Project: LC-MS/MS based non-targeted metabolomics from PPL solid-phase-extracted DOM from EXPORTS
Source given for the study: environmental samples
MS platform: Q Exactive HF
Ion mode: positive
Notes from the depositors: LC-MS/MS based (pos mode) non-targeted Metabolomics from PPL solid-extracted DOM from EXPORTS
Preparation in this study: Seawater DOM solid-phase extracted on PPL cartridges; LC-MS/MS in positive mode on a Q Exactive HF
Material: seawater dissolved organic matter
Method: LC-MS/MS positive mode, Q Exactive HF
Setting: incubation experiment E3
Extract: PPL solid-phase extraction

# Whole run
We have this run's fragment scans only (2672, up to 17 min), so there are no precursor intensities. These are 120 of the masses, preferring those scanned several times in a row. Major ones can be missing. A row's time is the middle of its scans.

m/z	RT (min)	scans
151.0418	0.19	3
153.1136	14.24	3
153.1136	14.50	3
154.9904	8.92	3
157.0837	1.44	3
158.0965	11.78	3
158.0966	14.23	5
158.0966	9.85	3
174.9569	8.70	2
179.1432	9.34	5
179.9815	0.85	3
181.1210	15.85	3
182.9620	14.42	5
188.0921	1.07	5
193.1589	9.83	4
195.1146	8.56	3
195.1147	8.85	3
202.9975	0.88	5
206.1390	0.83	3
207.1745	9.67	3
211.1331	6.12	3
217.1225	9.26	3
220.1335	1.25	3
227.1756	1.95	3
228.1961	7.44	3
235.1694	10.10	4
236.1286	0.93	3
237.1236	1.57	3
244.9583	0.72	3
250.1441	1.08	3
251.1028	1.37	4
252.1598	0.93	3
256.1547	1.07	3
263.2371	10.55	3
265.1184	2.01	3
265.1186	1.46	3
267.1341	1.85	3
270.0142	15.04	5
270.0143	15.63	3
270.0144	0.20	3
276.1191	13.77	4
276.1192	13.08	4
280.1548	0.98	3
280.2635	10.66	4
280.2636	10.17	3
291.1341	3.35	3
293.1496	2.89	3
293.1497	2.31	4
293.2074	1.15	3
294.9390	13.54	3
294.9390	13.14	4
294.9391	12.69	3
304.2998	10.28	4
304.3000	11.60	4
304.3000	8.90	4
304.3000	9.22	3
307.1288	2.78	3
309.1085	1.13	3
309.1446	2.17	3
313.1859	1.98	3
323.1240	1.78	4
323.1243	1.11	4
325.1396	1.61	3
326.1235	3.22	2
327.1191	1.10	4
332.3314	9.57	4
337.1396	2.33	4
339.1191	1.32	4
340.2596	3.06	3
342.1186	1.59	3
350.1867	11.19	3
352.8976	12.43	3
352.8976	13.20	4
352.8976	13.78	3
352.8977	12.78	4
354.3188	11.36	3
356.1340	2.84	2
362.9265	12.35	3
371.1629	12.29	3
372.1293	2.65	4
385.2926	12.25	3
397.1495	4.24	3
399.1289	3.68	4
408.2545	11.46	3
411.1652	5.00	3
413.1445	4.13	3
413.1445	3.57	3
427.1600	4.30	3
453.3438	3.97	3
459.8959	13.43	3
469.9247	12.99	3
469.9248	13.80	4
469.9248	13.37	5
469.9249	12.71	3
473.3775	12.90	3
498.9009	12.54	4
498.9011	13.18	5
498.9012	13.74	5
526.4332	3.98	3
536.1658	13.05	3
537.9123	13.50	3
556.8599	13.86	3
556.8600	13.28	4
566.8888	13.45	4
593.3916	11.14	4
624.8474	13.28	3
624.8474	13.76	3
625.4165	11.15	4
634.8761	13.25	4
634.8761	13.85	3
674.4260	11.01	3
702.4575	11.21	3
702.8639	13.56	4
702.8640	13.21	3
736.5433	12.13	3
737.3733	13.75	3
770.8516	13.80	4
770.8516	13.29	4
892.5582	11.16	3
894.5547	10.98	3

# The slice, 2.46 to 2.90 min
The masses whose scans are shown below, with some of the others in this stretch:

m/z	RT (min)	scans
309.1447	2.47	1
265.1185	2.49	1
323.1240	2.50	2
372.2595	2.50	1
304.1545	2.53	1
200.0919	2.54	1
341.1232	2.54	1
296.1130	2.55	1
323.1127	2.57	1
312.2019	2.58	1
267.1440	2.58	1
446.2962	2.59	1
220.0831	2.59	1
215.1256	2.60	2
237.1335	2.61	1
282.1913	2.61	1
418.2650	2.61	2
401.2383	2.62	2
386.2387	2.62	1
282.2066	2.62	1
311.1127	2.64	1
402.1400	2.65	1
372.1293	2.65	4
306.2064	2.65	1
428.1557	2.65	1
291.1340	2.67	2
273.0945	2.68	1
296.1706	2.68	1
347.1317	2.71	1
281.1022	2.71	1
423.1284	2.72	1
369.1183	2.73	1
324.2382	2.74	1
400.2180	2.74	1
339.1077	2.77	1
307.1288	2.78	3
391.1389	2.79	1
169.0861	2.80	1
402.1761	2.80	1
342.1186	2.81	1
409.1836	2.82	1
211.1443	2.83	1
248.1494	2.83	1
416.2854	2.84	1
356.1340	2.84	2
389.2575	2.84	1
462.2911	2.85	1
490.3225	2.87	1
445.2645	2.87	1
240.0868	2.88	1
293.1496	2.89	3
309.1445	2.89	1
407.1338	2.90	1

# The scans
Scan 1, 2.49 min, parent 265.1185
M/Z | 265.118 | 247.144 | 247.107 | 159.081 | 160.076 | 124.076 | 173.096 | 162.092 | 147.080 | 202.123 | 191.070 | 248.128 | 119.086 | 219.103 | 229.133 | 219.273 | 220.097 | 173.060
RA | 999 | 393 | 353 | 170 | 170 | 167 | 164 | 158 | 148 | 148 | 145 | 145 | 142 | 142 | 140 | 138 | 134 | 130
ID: Best ion formula, uncertain: C13H17N2O4+.
Assigned peaks:
119.086 C9H11+
124.076 C7H10NO+
147.080 C10H11O+
159.081 C11H11O+
160.076 C10H10NO+
162.092 C10H12NO+
173.060 C11H9O2+
173.096 C12H13O+
220.097 C12H14NO3+
265.118 C13H17N2O4+ precursor

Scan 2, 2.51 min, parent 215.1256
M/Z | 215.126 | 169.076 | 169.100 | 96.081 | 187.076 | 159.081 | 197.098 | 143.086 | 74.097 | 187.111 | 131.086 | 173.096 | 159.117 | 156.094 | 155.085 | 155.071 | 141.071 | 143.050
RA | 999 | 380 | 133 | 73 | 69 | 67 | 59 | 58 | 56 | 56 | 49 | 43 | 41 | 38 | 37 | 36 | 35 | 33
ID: Best ion formula, uncertain: C9H20NaO4+. This ion alone may not settle the call.

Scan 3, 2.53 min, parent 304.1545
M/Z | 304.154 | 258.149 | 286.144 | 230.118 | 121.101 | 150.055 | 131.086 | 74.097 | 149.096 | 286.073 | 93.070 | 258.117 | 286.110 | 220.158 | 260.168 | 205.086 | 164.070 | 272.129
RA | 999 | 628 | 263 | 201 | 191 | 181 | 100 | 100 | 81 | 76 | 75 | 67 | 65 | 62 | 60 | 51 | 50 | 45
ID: Likely formula C17H21NO4 ([M+H]+, ion C17H22NO4+).
Assigned peaks:
74.097 C4H12N+
93.070 C7H9+
121.101 C9H13+
131.086 C10H11+
149.096 C10H13O+
150.055 C8H8NO2+
164.070 C9H10NO2+
205.086 C12H13O3+
230.118 C14H16NO2+
258.149 C16H20NO2+
272.129 C16H18NO3+
286.144 C17H20NO3+
304.154 C17H22NO4+ precursor

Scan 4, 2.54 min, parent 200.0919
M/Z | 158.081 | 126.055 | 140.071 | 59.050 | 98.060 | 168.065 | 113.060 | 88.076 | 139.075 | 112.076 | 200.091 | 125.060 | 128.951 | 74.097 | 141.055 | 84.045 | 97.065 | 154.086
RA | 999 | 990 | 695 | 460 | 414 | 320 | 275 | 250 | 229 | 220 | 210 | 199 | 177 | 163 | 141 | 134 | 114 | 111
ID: Likely formula C9H13NO4 ([M+H]+, ion C9H14NO4+).
Assigned peaks:
59.050 C3H7O+
84.045 C4H6NO+
88.076 C4H10NO+
97.065 C6H9O+
98.060 C5H8NO+
112.076 C6H10NO+
113.060 C6H9O2+
125.060 C7H9O2+
126.055 C6H8NO2+
139.075 C8H11O2+
140.071 C7H10NO2+
141.055 C7H9O3+
154.086 C8H12NO2+
158.081 C7H12NO3+
168.065 C8H10NO3+
200.091 C9H14NO4+ precursor

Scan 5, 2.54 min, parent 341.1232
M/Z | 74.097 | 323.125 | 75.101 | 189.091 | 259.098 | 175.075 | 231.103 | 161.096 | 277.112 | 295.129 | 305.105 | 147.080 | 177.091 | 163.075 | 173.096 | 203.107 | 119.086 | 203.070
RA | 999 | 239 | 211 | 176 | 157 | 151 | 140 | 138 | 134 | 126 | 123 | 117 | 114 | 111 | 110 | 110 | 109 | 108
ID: Best ion formula, uncertain: C16H21O8+.

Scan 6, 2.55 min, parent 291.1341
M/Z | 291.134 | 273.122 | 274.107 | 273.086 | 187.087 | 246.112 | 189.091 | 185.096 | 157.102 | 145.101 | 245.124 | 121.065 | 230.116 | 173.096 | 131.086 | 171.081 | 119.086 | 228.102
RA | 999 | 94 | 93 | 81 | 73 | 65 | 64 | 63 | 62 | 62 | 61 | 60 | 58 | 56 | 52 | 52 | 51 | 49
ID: Ion formula C15H19N2O4+; adduct and structure open. A better scan would help confirm this.
Assigned peaks:
119.086 C9H11+
121.065 C8H9O+
131.086 C10H11+
145.101 C11H13+
157.102 C12H13+
171.081 C12H11O+
173.096 C12H13O+
185.096 C13H13O+
187.087 C11H11N2O+
189.091 C12H13O2+
228.102 C14H14NO2+
274.107 C15H16NO4+
291.134 C15H19N2O4+ precursor

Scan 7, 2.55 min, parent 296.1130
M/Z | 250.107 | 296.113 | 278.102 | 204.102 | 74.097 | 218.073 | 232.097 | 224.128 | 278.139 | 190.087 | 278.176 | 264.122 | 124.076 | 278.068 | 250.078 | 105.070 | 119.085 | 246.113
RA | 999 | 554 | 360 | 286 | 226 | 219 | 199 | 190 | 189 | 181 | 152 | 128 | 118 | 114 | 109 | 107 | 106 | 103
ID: Ion formula C14H18NO6+; adduct and structure open.

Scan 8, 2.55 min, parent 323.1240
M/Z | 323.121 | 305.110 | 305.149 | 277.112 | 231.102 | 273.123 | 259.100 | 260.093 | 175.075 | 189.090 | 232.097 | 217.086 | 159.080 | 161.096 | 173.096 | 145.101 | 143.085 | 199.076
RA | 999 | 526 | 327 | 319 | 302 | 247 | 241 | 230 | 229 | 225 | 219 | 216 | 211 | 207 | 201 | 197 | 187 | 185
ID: Fragments with one fitting formula: 145.101 C11H13+. No formula scored well. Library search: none.

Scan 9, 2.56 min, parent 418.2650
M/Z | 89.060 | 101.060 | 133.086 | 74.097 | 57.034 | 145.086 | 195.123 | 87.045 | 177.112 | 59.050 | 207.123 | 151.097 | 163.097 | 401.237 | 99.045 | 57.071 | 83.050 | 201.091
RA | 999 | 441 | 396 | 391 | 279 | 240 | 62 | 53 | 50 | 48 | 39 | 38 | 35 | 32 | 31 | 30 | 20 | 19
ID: Ion formula C17H40NO10+; adduct and structure open.
Assigned peaks:
57.034 C3H5O+
59.050 C3H7O+
87.045 C4H7O2+
89.060 C4H9O2+
101.060 C5H9O2+
133.086 C6H13O3+
145.086 C7H13O3+
177.112 C8H17O4+
195.123 C8H19O5+

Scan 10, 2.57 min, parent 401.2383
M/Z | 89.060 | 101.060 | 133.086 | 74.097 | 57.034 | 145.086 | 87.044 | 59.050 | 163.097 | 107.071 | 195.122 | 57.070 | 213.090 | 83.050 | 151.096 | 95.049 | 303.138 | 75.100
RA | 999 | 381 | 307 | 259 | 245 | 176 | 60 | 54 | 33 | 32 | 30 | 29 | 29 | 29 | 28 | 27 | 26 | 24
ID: Likely formula C17H36O10 ([M+H]+, ion C17H37O10+).
Assigned peaks:
57.034 C3H5O+
59.050 C3H7O+
87.044 C4H7O2+
89.060 C4H9O2+
101.060 C5H9O2+
133.086 C6H13O3+
145.086 C7H13O3+
Possible structures for C17H36O10 [M+H]+ (probability):
OCCOCCOCCOCCOCC(O)COCCOCCOCCO (in silico) (0.08)
OCCOCCOCCOCCOCC(CO)OCCOCCOCCO (in silico) (0.03)
not listed (0.89)

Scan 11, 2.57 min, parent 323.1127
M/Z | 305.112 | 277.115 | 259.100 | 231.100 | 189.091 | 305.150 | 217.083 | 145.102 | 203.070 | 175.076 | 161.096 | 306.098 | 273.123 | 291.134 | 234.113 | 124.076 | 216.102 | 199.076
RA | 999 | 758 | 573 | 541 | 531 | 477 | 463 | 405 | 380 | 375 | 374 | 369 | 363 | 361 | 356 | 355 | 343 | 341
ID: Fragments with one fitting formula: 161.096 C11H13O+, 145.102 C11H13+, 124.076 C7H10NO+. No formula scored well. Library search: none.

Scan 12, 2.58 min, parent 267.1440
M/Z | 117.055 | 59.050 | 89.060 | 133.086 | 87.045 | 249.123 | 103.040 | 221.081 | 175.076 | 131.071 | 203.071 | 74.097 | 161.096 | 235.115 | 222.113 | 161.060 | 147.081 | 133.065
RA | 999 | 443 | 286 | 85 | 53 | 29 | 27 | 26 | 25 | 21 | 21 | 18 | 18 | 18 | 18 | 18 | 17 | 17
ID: Likely formula C11H22O7 ([M+H]+, ion C11H23O7+). Likely class: Carboxylic acids and derivatives.
Assigned peaks:
59.050 C3H7O+
87.045 C4H7O2+
89.060 C4H9O2+
117.055 C5H9O3+
133.086 C6H13O3+

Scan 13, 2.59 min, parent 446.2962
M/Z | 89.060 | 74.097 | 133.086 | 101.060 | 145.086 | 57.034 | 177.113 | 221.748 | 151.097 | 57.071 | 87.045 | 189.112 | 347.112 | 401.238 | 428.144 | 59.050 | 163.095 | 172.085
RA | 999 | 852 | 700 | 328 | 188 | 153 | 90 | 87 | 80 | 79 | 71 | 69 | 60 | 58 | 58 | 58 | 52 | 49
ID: Fragments with one fitting formula: 133.086 C6H13O3+, 101.060 C5H9O2+, 89.060 C4H9O2+, 87.045 C4H7O2+, 74.097 C4H12N+, 59.050 C3H7O+, 57.071 C4H9+, 57.034 C3H5O+. Often a marker: 133.086 (polyethylene glycol unit), 89.060 (polyethylene glycol unit); isomers are possible. No formula scored well. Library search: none.

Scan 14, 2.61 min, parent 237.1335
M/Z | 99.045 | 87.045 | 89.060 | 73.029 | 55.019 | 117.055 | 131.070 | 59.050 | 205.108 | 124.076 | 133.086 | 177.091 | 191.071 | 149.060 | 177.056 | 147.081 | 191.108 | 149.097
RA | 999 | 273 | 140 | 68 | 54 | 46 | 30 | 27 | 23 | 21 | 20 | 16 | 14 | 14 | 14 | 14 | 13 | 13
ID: Likely formula C10H20O6 ([M+H]+, ion C10H21O6+).
Assigned peaks:
55.019 C3H3O+
73.029 C3H5O2+
87.045 C4H7O2+
89.060 C4H9O2+
99.045 C5H7O2+
117.055 C5H9O3+
Possible structures for C10H20O6 [M+H]+ (probability):
methyl 3-[2-[2-(2-hydroxyethoxy)ethoxy]ethoxy]propanoate, COC(=O)CCOCCOCCOCCO (0.07)
COCCOC(=O)CCOCCOCCO (in silico) (0.04)
not listed (0.89)

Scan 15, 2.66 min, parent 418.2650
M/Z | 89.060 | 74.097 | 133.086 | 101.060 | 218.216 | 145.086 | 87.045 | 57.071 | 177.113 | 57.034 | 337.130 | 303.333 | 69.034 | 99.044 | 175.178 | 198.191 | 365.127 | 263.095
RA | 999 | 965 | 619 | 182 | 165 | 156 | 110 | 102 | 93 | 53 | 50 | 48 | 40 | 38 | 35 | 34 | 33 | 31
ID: Appears at about the same time as scan 10, and together they fit one molecule, C17H36O10, as [M+H]+ there and [M+NH4]+ here. The ion is then C17H40NO10+.
Assigned peaks:
57.034 C3H5O+
57.071 C4H9+
87.045 C4H7O2+
89.060 C4H9O2+
101.060 C5H9O2+
133.086 C6H13O3+
145.086 C7H13O3+
177.113 C8H17O4+

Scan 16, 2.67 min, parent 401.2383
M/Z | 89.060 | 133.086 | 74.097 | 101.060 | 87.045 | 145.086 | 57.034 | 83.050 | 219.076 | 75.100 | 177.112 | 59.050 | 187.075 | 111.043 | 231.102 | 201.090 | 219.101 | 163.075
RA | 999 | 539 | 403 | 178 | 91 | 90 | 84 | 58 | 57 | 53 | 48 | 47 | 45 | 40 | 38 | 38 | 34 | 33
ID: Likely formula C17H36O10 ([M+H]+, ion C17H37O10+).
Assigned peaks:
57.034 C3H5O+
59.050 C3H7O+
83.050 C5H7O+
87.045 C4H7O2+
89.060 C4H9O2+
101.060 C5H9O2+
133.086 C6H13O3+
145.086 C7H13O3+
177.112 C8H17O4+
Possible structures for C17H36O10 [M+H]+ (probability):
OCCOCCOCCOCCOCC(O)COCCOCCOCCO (in silico) (0.08)
OCCOCCOCCOCCOCC(CO)OCCOCCOCCO (in silico) (0.03)
not listed (0.89)

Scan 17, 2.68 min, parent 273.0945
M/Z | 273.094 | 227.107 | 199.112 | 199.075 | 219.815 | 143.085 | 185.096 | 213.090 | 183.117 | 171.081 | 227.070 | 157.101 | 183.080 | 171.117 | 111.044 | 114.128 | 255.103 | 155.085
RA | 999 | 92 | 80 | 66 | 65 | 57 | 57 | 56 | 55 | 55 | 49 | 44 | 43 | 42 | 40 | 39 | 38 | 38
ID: Fragments with one fitting formula: 171.117 C13H15+, 157.101 C12H13+, 111.044 C6H7O2+. No formula scored well. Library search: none.

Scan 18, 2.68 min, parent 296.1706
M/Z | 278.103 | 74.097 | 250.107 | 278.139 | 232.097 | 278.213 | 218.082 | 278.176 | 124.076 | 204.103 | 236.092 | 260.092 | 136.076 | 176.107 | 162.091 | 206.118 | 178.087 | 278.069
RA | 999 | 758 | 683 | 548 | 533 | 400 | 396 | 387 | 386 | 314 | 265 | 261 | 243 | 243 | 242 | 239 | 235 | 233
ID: Best ion formula, uncertain: C12H26NO7+. A better scan would help confirm this.

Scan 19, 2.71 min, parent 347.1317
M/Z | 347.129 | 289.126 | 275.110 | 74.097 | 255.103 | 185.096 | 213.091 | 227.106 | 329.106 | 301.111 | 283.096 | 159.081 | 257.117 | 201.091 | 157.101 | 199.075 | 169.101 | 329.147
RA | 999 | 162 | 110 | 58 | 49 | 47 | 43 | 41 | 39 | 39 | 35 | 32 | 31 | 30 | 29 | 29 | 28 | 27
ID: Fragments with one fitting formula: 157.101 C12H13+, 74.097 C4H12N+. No formula scored well. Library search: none.

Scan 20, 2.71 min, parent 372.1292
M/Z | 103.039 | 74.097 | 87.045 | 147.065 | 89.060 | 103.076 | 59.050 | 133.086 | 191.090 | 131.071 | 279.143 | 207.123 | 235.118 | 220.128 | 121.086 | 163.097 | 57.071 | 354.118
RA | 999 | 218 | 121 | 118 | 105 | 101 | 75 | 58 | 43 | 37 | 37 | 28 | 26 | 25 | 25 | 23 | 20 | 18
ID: Ion formula C16H22NO9+; adduct and structure open.
Assigned peaks:
59.050 C3H7O+
87.045 C4H7O2+
89.060 C4H9O2+
103.039 C4H7O3+
103.076 C5H11O2+
133.086 C6H13O3+
147.065 C6H11O4+

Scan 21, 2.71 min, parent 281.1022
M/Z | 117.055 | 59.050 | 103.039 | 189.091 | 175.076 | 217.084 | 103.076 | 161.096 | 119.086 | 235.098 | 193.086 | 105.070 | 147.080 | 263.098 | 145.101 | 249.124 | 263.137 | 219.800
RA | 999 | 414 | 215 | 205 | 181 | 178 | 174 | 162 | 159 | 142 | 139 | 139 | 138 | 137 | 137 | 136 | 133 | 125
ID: Likely formula C14H16O6 ([M+H]+, ion C14H17O6+).
Assigned peaks:
59.050 C3H7O+
103.039 C4H7O3+
103.076 C5H11O2+
105.070 C8H9+
117.055 C5H9O3+
119.086 C9H11+
145.101 C11H13+
147.080 C10H11O+
161.096 C11H13O+
175.076 C11H11O2+
193.086 C11H13O3+
235.098 C13H15O4+

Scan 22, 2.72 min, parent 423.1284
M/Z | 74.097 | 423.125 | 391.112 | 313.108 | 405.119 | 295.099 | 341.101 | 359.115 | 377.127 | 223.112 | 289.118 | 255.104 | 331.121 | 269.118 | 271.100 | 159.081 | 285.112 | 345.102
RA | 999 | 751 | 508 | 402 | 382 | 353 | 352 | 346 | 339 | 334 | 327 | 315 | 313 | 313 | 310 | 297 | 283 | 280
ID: Best ion formula, uncertain: C20H23O10+.
Assigned peaks:
159.081 C11H11O+
223.112 C16H15O+
269.118 C17H17O3+
285.112 C17H17O4+
313.108 C18H17O5+
359.115 C19H19O7+
405.119 C20H21O9+
423.125 C20H23O10+ precursor

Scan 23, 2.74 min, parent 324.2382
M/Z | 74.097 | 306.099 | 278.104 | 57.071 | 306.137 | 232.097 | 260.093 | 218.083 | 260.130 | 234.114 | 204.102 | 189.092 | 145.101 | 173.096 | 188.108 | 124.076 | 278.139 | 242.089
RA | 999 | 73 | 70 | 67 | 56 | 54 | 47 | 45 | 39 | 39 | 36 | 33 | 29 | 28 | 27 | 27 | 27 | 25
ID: Best ion formula, uncertain: C15H34NO6+.
Assigned peaks:
57.071 C4H9+
74.097 C4H12N+

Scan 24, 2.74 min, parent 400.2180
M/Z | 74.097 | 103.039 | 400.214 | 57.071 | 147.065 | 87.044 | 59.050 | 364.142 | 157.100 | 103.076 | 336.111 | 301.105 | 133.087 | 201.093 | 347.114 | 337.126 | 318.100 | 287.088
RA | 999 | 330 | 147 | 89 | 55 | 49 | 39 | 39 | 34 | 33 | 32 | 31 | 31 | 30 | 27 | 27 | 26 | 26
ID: Best ion formula, uncertain: C16H34NO10+. The call may need more than this one scan.
Assigned peaks:
57.071 C4H9+
87.044 C4H7O2+
103.039 C4H7O3+
147.065 C6H11O4+

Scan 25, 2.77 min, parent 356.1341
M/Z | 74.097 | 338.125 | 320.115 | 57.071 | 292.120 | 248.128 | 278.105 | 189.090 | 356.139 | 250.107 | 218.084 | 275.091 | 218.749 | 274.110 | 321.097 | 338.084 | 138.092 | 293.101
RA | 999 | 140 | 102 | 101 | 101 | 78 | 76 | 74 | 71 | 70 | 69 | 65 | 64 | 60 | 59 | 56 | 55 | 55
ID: Ion formula C16H22NO8+; adduct and structure open.
Assigned peaks:
57.071 C4H9+
74.097 C4H12N+
138.092 C8H12NO+
250.107 C13H16NO4+
292.120 C15H18NO5+
338.125 C16H20NO7+
356.139 C16H22NO8+ precursor

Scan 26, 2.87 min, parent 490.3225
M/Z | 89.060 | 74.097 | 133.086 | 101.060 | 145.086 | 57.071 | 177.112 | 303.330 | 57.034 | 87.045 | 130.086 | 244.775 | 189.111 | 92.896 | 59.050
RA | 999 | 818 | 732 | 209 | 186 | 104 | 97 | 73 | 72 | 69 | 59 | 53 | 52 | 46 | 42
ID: Best ion formula, uncertain: C21H48NO11+.
Assigned peaks:
57.034 C3H5O+
57.071 C4H9+
59.050 C3H7O+
87.045 C4H7O2+
89.060 C4H9O2+
101.060 C5H9O2+
133.086 C6H13O3+
145.086 C7H13O3+
177.112 C8H17O4+

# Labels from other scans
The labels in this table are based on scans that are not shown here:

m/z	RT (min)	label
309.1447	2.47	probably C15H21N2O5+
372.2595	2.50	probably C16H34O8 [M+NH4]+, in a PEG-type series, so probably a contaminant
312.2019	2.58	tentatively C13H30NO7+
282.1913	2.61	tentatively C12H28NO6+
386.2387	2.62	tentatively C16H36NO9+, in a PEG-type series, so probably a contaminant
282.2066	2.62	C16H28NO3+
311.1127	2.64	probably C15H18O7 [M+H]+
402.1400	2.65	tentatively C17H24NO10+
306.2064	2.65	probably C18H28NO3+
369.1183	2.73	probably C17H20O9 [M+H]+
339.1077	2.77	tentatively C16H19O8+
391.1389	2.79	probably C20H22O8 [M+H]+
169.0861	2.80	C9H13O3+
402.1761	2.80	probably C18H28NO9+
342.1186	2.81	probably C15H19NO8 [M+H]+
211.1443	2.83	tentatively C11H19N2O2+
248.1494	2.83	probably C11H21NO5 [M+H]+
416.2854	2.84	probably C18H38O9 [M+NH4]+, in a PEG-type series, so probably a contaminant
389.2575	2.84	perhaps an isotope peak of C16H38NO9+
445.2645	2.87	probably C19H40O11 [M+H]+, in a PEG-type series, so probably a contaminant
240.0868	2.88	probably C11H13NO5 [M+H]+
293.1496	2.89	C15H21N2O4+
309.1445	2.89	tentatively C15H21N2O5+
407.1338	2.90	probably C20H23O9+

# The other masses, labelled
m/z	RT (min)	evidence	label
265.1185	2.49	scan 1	tentatively C13H17N2O4+
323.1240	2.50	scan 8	unknown
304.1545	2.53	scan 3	probably C17H21NO4 [M+H]+
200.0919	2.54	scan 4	probably C9H13NO4 [M+H]+
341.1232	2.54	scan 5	tentatively C16H21O8+
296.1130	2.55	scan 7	probably C14H18NO6+
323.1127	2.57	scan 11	unknown
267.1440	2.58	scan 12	probably C11H22O7 [M+H]+, in a PEG-type series, so probably a contaminant
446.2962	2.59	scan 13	unknown
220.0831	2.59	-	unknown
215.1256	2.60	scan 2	tentatively C9H20NaO4+
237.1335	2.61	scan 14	probably C10H20O6 [M+H]+
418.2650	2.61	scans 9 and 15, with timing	probably [M+NH4]+ of the molecule that gives 401.2383 (C17H36O10), in a PEG-type series, so probably a contaminant
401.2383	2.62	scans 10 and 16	probably C17H36O10 [M+H]+, in a PEG-type series, so probably a contaminant
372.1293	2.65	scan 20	C16H22NO9+
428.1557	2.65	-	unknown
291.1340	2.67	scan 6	probably C15H19N2O4+
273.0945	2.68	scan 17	unknown
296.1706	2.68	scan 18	tentatively C12H26NO7+
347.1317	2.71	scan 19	unknown
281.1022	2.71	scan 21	probably C14H16O6 [M+H]+
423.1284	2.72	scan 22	tentatively C20H23O10+
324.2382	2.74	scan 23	tentatively C15H34NO6+
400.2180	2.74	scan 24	tentatively C16H34NO10+
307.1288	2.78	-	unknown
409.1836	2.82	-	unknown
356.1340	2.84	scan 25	C16H22NO8+
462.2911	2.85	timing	probably [M+NH4]+ of the molecule that gives 445.2645 (C19H40O11), in a PEG-type series, so probably a contaminant
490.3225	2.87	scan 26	tentatively C21H48NO11+

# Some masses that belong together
- At 2.62 min, 2 masses probably come from one molecule, C17H36O10, in a PEG-type series, so probably a contaminant: 401.2383 [M+H]+ and 418.2650 [M+NH4]+.
- At 2.87 min, 2 masses probably come from one molecule, C19H40O11, in a PEG-type series, so probably a contaminant: 445.2645 [M+H]+ and 462.2911 [M+NH4]+.